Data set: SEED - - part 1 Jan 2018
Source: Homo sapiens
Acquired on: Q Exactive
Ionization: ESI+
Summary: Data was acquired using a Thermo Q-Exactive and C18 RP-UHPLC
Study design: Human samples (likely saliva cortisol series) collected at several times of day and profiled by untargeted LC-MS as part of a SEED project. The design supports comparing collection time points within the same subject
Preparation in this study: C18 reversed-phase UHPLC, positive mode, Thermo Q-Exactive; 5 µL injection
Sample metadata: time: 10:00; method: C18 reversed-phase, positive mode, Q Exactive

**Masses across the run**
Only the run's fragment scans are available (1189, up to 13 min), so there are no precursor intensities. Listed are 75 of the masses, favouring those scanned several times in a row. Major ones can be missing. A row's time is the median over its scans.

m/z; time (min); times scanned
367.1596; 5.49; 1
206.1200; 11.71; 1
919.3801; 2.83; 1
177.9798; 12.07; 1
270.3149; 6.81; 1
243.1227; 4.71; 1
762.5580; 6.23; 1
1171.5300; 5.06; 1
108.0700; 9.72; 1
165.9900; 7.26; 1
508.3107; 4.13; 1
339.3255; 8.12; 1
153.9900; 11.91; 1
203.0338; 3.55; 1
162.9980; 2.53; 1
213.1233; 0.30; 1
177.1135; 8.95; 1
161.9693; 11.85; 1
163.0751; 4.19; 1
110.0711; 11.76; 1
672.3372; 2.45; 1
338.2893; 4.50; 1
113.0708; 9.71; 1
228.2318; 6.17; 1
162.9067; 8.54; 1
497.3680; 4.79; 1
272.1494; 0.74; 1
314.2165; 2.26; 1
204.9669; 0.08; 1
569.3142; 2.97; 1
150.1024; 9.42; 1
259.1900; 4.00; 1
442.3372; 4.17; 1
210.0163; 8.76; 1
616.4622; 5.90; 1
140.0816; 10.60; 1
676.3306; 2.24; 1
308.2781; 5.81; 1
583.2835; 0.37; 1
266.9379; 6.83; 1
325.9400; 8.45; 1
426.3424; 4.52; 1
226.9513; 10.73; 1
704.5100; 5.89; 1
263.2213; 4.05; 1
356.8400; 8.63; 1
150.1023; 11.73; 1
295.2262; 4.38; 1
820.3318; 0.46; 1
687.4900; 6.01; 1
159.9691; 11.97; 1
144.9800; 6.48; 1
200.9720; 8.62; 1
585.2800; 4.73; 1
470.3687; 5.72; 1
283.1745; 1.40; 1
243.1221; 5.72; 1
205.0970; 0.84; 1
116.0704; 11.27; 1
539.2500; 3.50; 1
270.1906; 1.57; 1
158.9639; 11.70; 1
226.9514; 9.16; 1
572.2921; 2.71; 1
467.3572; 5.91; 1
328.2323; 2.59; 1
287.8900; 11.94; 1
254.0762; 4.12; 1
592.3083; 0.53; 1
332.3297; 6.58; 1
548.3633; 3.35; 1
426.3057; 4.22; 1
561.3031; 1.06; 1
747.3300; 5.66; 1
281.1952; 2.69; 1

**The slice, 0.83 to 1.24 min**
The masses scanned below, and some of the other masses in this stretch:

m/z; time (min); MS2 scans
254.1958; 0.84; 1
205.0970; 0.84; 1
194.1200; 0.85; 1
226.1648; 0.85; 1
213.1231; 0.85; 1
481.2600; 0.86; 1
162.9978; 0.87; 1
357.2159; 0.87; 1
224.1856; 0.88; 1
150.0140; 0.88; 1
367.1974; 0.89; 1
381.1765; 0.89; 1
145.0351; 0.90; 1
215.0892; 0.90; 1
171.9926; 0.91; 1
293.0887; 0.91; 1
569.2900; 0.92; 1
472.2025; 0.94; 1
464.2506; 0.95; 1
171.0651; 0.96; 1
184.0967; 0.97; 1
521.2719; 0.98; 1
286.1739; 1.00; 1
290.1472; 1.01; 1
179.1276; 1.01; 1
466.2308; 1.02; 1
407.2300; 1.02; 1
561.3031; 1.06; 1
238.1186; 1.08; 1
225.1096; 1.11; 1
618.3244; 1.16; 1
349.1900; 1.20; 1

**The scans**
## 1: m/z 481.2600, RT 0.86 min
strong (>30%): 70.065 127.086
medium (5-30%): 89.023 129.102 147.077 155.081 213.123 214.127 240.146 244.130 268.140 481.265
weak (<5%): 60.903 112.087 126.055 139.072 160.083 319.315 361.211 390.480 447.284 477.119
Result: Fragments with one fitting formula: 155.081 C7H11N2O2+, 147.077 C5H11N2O3+, 129.102 C6H13N2O+, 127.086 C6H11N2O+, 89.023 C3H5O3+, 70.065 C4H8N+.

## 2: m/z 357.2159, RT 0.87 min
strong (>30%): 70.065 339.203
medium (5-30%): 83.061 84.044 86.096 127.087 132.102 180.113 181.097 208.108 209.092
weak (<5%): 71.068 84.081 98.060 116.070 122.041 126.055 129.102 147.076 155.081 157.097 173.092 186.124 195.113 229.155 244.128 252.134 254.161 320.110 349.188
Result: Fragments with one fitting formula: 132.102 C6H14NO2+, 127.087 C6H11N2O+, 86.096 C5H12N+, 84.044 C4H6NO+, 83.061 C4H7N2+, 70.065 C4H8N+.

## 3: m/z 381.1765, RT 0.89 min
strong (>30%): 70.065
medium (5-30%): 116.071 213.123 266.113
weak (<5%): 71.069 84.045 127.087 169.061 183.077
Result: C17H25N4O6+; most likely C17H24N4O6 as [M+H]+. No structure assigned.
Ranked candidates for C17H24N4O6 [M+H]+:
- 20% O=C1CCC(C(=O)NCC(=O)N2CCCC2C(=O)N2CCCC2C(=O)O)N1 (in silico)
- 80% something else
Annotated peaks:
- 70.065 = C4H8N+
- 116.071 = C5H10NO2+
- 183.077 = C8H11N2O3+
- 213.123 = C10H17N2O3+
- 266.113 = C12H16N3O4+

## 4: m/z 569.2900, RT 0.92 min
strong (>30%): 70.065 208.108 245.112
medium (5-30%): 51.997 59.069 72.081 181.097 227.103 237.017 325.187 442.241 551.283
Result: Fragments with one fitting formula: 72.081 C4H10N+, 70.065 C4H8N+.

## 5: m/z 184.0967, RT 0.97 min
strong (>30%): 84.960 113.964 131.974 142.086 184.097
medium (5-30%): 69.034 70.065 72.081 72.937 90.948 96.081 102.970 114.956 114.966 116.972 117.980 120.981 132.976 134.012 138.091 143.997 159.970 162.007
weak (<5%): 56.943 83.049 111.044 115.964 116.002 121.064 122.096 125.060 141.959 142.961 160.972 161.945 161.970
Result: Ion formula probably C9H14NO3+. Much of the strong signal is not assigned to this ion.

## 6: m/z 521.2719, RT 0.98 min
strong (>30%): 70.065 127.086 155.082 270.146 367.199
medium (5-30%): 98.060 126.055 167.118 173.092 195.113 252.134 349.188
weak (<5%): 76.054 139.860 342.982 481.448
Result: C24H37N6O7+; most likely C24H36N6O7 as [M+H]+. No structure assigned. Likely class: Polypeptides.
Ranked candidates for C24H36N6O7 [M+H]+:
- 19% NCC(=O)N1CCCC1C(=O)N1CCCC1C(=O)N1CCCC1C(=O)N1CCCC1C(=O)NCC(=O)O (in silico)
- 11% O=C(NCC(=O)N1CCCC1C(=O)N1CCCC1C(=O)NCC(=O)N1CCCC1C(=O)O)C1CCCN1
- 70% something else
Annotated peaks:
- 70.065 = C4H8N+
- 98.060 = C5H8NO+
- 126.055 = C6H8NO2+
- 127.086 = C6H11N2O+
- 155.082 = C7H11N2O2+
- 167.118 = C9H15N2O+
- 173.092 = C7H13N2O3+
- 195.113 = C10H15N2O2+
- 252.134 = C12H18N3O3+
- 349.188 = C17H25N4O4+

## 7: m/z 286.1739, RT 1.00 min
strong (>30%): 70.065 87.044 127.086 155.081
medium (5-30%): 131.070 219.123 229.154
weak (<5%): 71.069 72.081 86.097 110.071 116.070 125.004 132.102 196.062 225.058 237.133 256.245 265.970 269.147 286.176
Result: Fragments with one fitting formula: 131.070 C6H11O3+, 87.044 C4H7O2+, 70.065 C4H8N+.

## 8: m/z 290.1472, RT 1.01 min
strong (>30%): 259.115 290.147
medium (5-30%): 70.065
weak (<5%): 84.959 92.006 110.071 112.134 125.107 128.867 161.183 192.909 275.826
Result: Fragments with one fitting formula: 125.107 C7H13N2+, 110.071 C5H8N3+, 70.065 C4H8N+.

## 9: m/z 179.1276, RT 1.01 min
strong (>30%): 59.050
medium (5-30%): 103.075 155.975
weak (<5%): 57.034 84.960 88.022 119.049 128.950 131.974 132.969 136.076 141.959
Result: C8H19O4+; most likely C8H18O4 as [M+H]+. No structure assigned. Likely class: Organooxygen compounds.
Annotated peaks:
- 59.050 = C3H7O+
- 103.075 = C5H11O2+ (loss of C3H8O2)

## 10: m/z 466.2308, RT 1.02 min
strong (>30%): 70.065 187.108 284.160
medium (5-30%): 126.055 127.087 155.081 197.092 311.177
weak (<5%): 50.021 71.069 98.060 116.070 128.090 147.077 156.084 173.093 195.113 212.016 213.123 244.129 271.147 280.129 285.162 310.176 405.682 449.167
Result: Fragments with one fitting formula: 155.081 C7H11N2O2+, 127.087 C6H11N2O+, 126.055 C6H8NO2+, 70.065 C4H8N+.

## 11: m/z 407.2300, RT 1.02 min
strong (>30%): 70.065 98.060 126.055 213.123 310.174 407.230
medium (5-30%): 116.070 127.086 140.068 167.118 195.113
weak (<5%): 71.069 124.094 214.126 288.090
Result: C20H31N4O5+; most likely C20H30N4O5 as [M+H]+. No structure assigned.
Ranked candidates for C20H30N4O5 [M+H]+:
- 22% O=C(O)C1CCCN1C(=O)C1CCCN1C(=O)C1CCCN1C(=O)C1CCCN1 (in silico)
- 4% O=C(OC(=O)C1CCCN1C(=O)C1CCCN1)C1CCCN1C(=O)C1CCCN1
- 74% something else
Annotated peaks:
- 70.065 = C4H8N+
- 98.060 = C5H8NO+
- 116.070 = C5H10NO2+
- 126.055 = C6H8NO2+
- 127.086 = C6H11N2O+
- 167.118 = C9H15N2O+
- 195.113 = C10H15N2O2+
- 213.123 = C10H17N2O3+
- 407.230 = precursor

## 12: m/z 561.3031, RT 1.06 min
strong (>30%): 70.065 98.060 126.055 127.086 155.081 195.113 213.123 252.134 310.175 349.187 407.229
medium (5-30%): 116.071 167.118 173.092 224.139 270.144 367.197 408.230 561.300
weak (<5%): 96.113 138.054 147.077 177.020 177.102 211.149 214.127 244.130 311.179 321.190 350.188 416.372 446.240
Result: C27H41N6O7+; most likely C27H40N6O7 as [M+H]+. No structure assigned. Likely class: Polypeptides.
Ranked candidates for C27H40N6O7 [M+H]+:
- 47% NCC(=O)N1CCCC1C(=O)N1CCCC1C(=O)N1CCCC1C(=O)N1CCCC1C(=O)N1CCCC1C(=O)O
- 3% O=C(NCC(=O)N1CCCC1C(=O)N1CCCC1C(=O)N1CCCC1C(=O)N1CCCC1C(=O)O)C1CCCN1 (in silico)
- 50% something else
Annotated peaks:
- 70.065 = C4H8N+
- 98.060 = C5H8NO+
- 116.071 = C5H10NO2+
- 126.055 = C6H8NO2+
- 127.086 = C6H11N2O+
- 155.081 = C7H11N2O2+
- 167.118 = C9H15N2O+
- 173.092 = C7H13N2O3+
- 177.102 = C10H13N2O+
- 195.113 = C10H15N2O2+
- 213.123 = C10H17N2O3+
- 224.139 = C11H18N3O2+
- 244.130 = C10H18N3O4+
- 252.134 = C12H18N3O3+
- 270.144 = C12H20N3O4+
- 310.175 = C15H24N3O4+
- 349.187 = C17H25N4O4+
- 367.197 = C17H27N4O5+
- 407.229 = C20H31N4O5+
- 561.300 = precursor

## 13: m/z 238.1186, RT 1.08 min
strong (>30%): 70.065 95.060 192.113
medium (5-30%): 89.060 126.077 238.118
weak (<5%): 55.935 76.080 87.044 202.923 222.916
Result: C11H16N3O3+; most likely C11H15N3O3 as [M+H]+. No structure assigned. Likely class: Carboxylic acids and derivatives.
Annotated peaks:
- 70.065 = C4H8N+
- 87.044 = C4H7O2+
- 95.060 = C5H7N2+
- 192.113 = C10H14N3O+ (loss of CH2O2)
- 238.118 = precursor

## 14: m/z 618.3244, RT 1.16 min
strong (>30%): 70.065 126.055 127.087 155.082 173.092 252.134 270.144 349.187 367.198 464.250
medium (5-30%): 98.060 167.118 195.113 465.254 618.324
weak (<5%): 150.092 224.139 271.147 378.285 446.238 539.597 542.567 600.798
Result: C29H44N7O8+; most likely C29H43N7O8 as [M+H]+. No structure assigned. Likely class: Polypeptides.
Ranked candidates for C29H43N7O8 [M+H]+:
- 20% NCC(=O)N1CCCC1C(=O)N1CCCC1C(=O)N1CCCC1C(=O)N1CCCC1C(=O)N1CCCC1C(=O)NCC(=O)O (in silico)
- 80% something else
Annotated peaks:
- 70.065 = C4H8N+
- 98.060 = C5H8NO+
- 126.055 = C6H8NO2+
- 127.087 = C6H11N2O+
- 155.082 = C7H11N2O2+
- 167.118 = C9H15N2O+
- 173.092 = C7H13N2O3+
- 195.113 = C10H15N2O2+
- 224.139 = C11H18N3O2+
- 252.134 = C12H18N3O3+
- 270.144 = C12H20N3O4+
- 349.187 = C17H25N4O4+
- 367.198 = C17H27N4O5+
- 446.238 = C22H32N5O5+
- 464.250 = C22H34N5O6+
- 618.324 = precursor

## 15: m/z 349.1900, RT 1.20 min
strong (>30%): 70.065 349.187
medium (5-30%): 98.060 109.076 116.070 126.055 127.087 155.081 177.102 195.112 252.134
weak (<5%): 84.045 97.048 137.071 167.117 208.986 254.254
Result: Tentative formulas, best first: C14H29N4O4S+, score 0.66. The first would be C14H28N4O4S as [M+H]+. Under C14H29N4O4S+: peaks explained: 252.134 C12H18N3O3+, 195.112 C10H15N2O2+, 177.102 C10H13N2O+, 155.081 C7H11N2O2+, 137.071 C7H9N2O+, 127.087 C6H11N2O+, 126.055 C6H8NO2+, 116.070 C5H10NO2+, 109.076 C6H9N2+, 98.060 C5H8NO+, 84.045 C4H6NO+, 70.065 C4H8N+.

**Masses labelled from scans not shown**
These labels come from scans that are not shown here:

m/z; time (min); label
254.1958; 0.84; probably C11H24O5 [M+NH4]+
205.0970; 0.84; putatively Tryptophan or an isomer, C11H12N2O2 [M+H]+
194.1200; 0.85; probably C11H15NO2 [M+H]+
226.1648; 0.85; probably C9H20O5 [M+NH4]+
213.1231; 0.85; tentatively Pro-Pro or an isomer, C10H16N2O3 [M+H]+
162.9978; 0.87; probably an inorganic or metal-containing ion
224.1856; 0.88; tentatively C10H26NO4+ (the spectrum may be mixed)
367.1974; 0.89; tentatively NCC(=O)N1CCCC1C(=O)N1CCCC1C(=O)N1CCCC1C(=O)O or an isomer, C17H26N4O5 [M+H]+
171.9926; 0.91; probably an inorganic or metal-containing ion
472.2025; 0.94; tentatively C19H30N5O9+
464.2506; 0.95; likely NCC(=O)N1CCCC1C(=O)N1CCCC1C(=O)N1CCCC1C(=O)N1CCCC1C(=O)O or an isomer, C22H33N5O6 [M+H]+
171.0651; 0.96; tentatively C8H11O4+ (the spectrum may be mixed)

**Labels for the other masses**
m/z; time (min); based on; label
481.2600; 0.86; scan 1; unassigned
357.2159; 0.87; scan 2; unassigned
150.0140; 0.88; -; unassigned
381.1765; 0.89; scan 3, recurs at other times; probably C17H24N4O6 [M+H]+ (perhaps background, or a peak's tail)
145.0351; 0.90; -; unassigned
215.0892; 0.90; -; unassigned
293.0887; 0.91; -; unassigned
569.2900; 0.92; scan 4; unassigned
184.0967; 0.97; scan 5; tentatively C9H14NO3+ (the spectrum may be mixed)
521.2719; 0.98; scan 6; probably C24H36N6O7 [M+H]+
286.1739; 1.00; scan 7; unassigned
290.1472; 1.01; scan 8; unassigned
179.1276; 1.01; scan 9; probably C8H18O4 [M+H]+
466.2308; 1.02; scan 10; unassigned
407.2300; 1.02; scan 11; probably C20H30N4O5 [M+H]+
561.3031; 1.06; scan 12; probably C27H40N6O7 [M+H]+
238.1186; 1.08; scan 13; probably C11H15N3O3 [M+H]+
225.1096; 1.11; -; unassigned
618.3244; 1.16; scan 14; probably C29H43N7O8 [M+H]+
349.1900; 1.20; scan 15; unassigned